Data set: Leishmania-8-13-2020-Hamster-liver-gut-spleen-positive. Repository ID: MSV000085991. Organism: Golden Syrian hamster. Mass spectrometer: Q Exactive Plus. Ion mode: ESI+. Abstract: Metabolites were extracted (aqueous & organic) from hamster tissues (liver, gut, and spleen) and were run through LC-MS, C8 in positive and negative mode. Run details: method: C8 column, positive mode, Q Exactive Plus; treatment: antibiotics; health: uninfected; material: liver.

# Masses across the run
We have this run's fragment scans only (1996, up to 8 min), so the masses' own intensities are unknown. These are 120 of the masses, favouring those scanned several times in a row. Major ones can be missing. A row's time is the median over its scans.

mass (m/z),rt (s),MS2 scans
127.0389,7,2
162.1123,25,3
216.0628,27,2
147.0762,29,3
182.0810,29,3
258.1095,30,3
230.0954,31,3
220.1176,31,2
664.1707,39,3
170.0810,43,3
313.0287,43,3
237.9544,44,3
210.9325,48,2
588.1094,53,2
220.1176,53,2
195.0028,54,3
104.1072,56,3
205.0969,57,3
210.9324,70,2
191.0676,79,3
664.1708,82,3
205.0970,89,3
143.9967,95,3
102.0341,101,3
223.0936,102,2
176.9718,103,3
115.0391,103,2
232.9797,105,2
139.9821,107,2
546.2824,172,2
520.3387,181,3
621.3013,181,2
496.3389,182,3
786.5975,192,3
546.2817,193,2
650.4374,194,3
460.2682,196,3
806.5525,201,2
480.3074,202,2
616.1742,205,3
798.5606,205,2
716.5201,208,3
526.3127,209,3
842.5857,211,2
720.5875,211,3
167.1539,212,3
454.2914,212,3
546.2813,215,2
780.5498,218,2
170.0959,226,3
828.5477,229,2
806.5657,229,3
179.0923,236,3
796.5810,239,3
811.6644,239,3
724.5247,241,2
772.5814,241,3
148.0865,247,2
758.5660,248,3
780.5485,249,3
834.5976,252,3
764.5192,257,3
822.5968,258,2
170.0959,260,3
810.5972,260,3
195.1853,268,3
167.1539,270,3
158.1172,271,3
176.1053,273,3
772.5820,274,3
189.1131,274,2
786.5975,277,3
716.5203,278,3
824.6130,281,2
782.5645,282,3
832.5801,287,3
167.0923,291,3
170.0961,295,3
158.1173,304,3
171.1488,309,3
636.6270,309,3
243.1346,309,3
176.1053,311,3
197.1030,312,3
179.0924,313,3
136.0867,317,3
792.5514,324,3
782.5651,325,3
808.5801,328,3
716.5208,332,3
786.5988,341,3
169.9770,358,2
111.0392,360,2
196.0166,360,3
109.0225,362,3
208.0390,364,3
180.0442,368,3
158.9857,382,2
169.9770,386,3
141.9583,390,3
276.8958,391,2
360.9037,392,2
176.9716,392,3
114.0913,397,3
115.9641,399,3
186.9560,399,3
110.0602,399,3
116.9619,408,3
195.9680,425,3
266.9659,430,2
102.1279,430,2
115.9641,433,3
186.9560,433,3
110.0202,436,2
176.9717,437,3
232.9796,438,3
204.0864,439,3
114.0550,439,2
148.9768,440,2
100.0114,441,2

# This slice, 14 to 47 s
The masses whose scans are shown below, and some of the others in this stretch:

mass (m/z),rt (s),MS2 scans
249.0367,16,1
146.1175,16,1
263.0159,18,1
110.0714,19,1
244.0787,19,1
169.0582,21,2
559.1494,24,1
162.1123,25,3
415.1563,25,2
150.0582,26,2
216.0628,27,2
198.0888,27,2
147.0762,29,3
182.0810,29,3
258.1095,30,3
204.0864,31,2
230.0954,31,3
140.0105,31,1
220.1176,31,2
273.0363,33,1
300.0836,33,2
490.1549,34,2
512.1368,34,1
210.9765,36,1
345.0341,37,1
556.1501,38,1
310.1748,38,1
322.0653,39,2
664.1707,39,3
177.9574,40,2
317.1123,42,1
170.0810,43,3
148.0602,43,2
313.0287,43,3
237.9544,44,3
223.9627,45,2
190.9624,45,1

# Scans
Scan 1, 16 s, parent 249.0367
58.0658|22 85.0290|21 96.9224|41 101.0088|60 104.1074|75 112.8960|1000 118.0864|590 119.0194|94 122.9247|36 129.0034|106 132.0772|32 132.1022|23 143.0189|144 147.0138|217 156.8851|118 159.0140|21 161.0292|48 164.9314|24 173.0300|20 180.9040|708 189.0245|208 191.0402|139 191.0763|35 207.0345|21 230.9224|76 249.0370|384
Not annotated.

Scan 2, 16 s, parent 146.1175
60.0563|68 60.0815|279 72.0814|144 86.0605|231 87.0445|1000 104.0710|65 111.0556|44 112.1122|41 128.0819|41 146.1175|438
[M]+ of C7H16NO2; best candidate, uncertain: Deoxycarnitine, C[N+](C)(C)CCCC(=O)O.
Possible structures for C7H16NO2 [M]+ (probability): Deoxycarnitine, C[N+](C)(C)CCCC(=O)O (0.60); Acetylcholine, CC(=O)OCC[N+](C)(C)C (0.10); none of these (0.30)
Fragment ions: 146.1175 precursor; 104.0710 C4H10NO2+ (C3H6 lost); 87.0445 C4H7O2+ (C3H9N lost); 86.0605 C4H8NO+ (C3H8O lost); 72.0814 C4H10N+ (C3H6O2 lost); 60.0815 C3H10N+ (C4H6O2 lost)

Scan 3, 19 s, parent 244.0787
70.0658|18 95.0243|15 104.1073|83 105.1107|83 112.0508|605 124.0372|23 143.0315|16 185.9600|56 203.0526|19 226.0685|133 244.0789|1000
C8H15NNaO6+; most likely C8H15NO6 as [M+Na]+. No structure assigned. Class: Organooxygen compounds.
Fragment ions: 244.0789 precursor; 226.0685 C8H13NNaO5+ (H2O lost); 104.1073 C5H14NO+

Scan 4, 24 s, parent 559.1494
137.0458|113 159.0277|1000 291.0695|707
[2M+Na]+ of C10H12N4O5; best candidate, uncertain: Inosine, O=c1nc[nH]c2c1ncn2C1OC(CO)C(O)C1O. Another ion of the same compound would help confirm this.
Fragment ions: 137.0458 C5H5N4O+

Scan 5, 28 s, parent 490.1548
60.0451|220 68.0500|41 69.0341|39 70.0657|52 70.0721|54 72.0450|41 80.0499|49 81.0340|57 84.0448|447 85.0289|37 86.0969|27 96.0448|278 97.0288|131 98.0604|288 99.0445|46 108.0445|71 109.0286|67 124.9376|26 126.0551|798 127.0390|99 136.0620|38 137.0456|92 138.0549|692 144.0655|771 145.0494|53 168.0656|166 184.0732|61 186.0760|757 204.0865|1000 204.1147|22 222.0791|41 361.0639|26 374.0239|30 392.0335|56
Best ion formula, uncertain: C20H28NO13+. Class: Organooxygen compounds.
Fragment ions: 204.0865 C8H14NO5+; 186.0760 C8H12NO4+; 168.0656 C8H10NO3+; 145.0494 C6H9O4+; 144.0655 C6H10NO3+; 138.0549 C7H8NO2+; 137.0456 C4H9O5+; 127.0390 C6H7O3+; 126.0551 C6H8NO2+; 109.0286 C6H5O2+; 108.0445 C6H6NO+; 99.0445 C5H7O2+; 98.0604 C5H8NO+; 97.0288 C5H5O2+; 96.0448 C5H6NO+; 84.0448 C4H6NO+; 81.0340 C5H5O+; 80.0499 C5H6N+; 72.0450 C3H6NO+; 70.0657 C4H8N+; 68.0500 C4H6N+; 60.0451 C2H6NO+

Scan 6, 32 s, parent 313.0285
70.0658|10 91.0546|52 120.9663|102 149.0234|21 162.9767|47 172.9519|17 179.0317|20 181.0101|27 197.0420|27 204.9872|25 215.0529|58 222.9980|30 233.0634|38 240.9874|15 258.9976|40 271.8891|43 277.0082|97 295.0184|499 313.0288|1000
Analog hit: Glucose 6-phosphate | O=P(O)(O)OCC1OC(O)C(O)C(O)C1O | [M+Na]+ | delta +30.0106 | +CH2O. 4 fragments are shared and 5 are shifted. Formula C7H15O10P, [M+Na]+. The link is tentative.
Fragment ions: 313.0288 precursor; 295.0184 C7H13NaO9P+ (H2O lost); 233.0634 C7H14NaO7+ (HPO3 lost); 222.9980 C4H9NaO7P+ (C3H6O3 lost); 215.0529 C7H12NaO6+ (H3PO4 lost); 162.9767 C2H5NaO5P+

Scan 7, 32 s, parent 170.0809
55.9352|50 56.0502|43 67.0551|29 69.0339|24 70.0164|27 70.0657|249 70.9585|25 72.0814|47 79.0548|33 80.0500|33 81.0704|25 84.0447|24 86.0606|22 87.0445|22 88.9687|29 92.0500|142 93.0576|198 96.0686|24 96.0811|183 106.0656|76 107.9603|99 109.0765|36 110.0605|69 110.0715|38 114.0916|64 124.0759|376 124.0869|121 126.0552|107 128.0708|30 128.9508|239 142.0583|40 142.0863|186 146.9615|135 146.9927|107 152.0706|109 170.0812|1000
Ion formula C8H12NO3+; adduct and structure open.
Fragment ions: 170.0812 precursor; 152.0706 C8H10NO2+ (H2O lost); 142.0863 C7H12NO2+ (CO lost); 128.0708 C6H10NO2+ (C2H2O lost); 126.0552 C6H8NO2+ (C2H4O lost); 124.0759 C7H10NO+ (CH2O2 lost); 114.0916 C6H12NO+ (C2O2 lost); 110.0605 C6H8NO+ (C2H4O2 lost); 106.0656 C7H8N+ (CH2O2 + H2O lost); 96.0811 C6H10N+ (C2H2O3 lost); 93.0576 C6H7N+•; 92.0500 C6H6N+ (C2H6O3 lost); 87.0445 C4H7O2+ (C4H5NO lost); 86.0606 C4H8NO+ (C4H4O2 lost); 84.0447 C4H6NO+ (C4H6O2 lost); 81.0704 C6H9+ (C2H3NO3 lost); 80.0500 C5H6N+ (C3H6O3 lost); 79.0548 C6H7+ (C2H5NO3 lost); 72.0814 C4H10N+ (C4H2O3 lost); 70.0657 C4H8N+; 69.0339 C4H5O+; 67.0551 C5H7+; 56.0502 C3H6N+

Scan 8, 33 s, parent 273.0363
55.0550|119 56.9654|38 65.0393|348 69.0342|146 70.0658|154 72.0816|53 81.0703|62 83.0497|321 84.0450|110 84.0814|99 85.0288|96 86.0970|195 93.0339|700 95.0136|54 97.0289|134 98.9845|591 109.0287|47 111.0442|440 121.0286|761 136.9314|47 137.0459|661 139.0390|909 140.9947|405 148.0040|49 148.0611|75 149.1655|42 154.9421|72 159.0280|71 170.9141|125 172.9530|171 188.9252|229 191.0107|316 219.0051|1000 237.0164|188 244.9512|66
Losses from the precursor: 2 H2O to 237.0164, 3 H2O to 219.0051, C5H8O4 to 140.9947. Low-mass fragments fit 111.0442 C6H7O2+, 97.0289 C5H5O2+, 95.0136 C5H3O2+, 93.0339 C6H5O+, 85.0288 C4H5O2+, 84.0450 C4H6NO+, 83.0497 C5H7O+, 72.0816 C4H10N+, 70.0658 C4H8N+, 69.0342 C4H5O+, 65.0393 C5H5+, 55.0550 C4H7+.

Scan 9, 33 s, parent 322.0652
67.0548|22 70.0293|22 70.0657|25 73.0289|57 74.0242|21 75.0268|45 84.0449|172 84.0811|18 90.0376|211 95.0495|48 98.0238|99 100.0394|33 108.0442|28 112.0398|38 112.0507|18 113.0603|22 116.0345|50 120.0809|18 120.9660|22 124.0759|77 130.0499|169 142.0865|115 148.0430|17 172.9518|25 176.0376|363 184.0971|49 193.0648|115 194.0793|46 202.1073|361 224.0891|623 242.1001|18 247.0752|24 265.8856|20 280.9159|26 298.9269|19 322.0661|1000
C9H18NNaO8P+; most likely C9H18NO8P as [M+Na]+. No structure assigned. Class: Carboxylic acids and derivatives.
Possible structures for C9H18NO8P [M+Na]+ (probability): Phosphopantothenic acid, CC(C)(COP(=O)(O)O)C(O)C(=O)NCCC(=O)O (0.50); O=C(O)C1CCCN1CC(O)C(O)COP(=O)(O)O (0.06); none of these (0.44)
Fragment ions: 322.0661 precursor; 224.0891 C9H15NNaO4+ (H3PO4 lost); 194.0793 C8H13NNaO3+; 142.0865 C7H12NO2+; 130.0499 C5H8NO3+; 124.0759 C7H10NO+; 116.0345 C4H6NO3+; 112.0398 C5H6NO2+; 108.0442 C6H6NO+; 100.0394 C4H6NO2+; 98.0238 C4H4NO2+; 95.0495 C6H7O+; 84.0449 C4H6NO+; 73.0289 C3H5O2+

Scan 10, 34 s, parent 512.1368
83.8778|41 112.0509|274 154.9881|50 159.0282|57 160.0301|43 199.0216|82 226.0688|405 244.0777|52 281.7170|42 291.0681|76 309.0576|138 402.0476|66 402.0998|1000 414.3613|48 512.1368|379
Best ion formula, uncertain: C20H27NNaO13+.

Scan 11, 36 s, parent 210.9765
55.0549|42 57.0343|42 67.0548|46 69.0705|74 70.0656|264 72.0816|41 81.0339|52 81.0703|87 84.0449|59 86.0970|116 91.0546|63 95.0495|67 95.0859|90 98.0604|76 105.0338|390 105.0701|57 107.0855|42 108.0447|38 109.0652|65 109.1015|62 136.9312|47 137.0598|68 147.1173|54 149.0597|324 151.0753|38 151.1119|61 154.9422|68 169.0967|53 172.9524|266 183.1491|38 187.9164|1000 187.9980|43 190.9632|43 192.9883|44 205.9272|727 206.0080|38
No annotation.

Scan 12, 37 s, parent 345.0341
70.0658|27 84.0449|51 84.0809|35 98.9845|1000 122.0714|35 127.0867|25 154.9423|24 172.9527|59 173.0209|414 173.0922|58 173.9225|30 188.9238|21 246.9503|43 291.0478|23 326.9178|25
Low-mass fragments fit 84.0449 C4H6NO+.

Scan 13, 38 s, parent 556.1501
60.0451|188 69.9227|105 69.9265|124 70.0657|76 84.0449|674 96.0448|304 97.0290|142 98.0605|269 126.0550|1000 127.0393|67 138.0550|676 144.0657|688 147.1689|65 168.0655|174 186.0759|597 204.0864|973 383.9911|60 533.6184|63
Ion formula C20H30NO17+; adduct and structure open. Class: Organooxygen compounds.
Fragment ions: 204.0864 C8H14NO5+; 186.0759 C8H12NO4+; 168.0655 C8H10NO3+; 144.0657 C6H10NO3+; 138.0550 C7H8NO2+; 127.0393 C6H7O3+; 126.0550 C6H8NO2+; 98.0605 C5H8NO+; 97.0290 C5H5O2+; 96.0448 C5H6NO+; 84.0449 C4H6NO+; 70.0657 C4H8N+; 60.0451 C2H6NO+

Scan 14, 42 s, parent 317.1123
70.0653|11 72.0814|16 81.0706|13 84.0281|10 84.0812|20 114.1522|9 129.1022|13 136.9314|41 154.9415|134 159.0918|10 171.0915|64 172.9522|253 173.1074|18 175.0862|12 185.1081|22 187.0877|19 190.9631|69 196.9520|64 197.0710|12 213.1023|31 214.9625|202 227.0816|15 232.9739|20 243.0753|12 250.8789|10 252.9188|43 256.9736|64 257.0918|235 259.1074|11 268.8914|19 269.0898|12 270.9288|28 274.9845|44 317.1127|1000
Losses from the precursor: C2H4O2 to 257.0918. Low-mass fragments fit 173.1074 C11H13N2+, 171.0915 C11H11N2+, 84.0812 C5H10N+, 81.0706 C6H9+, 72.0814 C4H10N+.

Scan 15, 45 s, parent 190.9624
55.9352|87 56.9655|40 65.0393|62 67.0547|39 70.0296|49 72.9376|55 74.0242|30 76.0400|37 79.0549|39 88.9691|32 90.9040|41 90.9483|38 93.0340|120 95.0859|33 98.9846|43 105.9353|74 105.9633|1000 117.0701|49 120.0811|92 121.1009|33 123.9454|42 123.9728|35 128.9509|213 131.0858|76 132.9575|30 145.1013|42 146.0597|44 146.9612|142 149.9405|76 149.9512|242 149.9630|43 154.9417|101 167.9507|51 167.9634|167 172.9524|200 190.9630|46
Likely inorganic or metal-containing ion.

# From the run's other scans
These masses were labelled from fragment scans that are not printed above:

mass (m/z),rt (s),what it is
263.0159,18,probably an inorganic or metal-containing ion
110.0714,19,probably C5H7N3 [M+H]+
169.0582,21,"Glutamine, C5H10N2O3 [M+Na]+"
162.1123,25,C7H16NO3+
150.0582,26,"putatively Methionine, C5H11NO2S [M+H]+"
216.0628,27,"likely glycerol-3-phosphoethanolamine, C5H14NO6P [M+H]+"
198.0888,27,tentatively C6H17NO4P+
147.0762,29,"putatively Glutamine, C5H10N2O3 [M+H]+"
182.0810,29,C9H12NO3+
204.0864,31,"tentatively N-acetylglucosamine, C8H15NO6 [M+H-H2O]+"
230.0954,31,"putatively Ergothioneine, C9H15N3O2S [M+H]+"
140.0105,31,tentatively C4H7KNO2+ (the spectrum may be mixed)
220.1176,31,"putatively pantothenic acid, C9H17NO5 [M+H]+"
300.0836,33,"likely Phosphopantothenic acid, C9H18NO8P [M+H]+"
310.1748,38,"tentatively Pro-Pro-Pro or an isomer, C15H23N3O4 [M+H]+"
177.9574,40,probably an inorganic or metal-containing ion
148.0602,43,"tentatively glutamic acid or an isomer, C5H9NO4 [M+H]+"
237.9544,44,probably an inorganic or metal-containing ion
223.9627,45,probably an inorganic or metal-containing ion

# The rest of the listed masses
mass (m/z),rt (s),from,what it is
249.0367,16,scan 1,not assigned
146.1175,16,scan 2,"tentatively Deoxycarnitine, C7H16NO2 [M]+"
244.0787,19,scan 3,probably C8H15NO6 [M+Na]+
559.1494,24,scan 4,"tentatively Inosine, C10H12N4O5 [2M+Na]+"
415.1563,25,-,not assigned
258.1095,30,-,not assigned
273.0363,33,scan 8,not assigned
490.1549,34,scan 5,tentatively C20H28NO13+
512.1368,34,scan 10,tentatively C20H27NNaO13+
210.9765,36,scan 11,not assigned
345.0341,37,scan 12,not assigned
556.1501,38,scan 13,C20H30NO17+
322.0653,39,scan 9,probably C9H18NO8P [M+Na]+
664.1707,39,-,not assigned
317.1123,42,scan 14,not assigned
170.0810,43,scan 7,C8H12NO3+
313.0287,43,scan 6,probably C7H15O10P [M+Na]+
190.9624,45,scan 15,probably an inorganic or metal-containing ion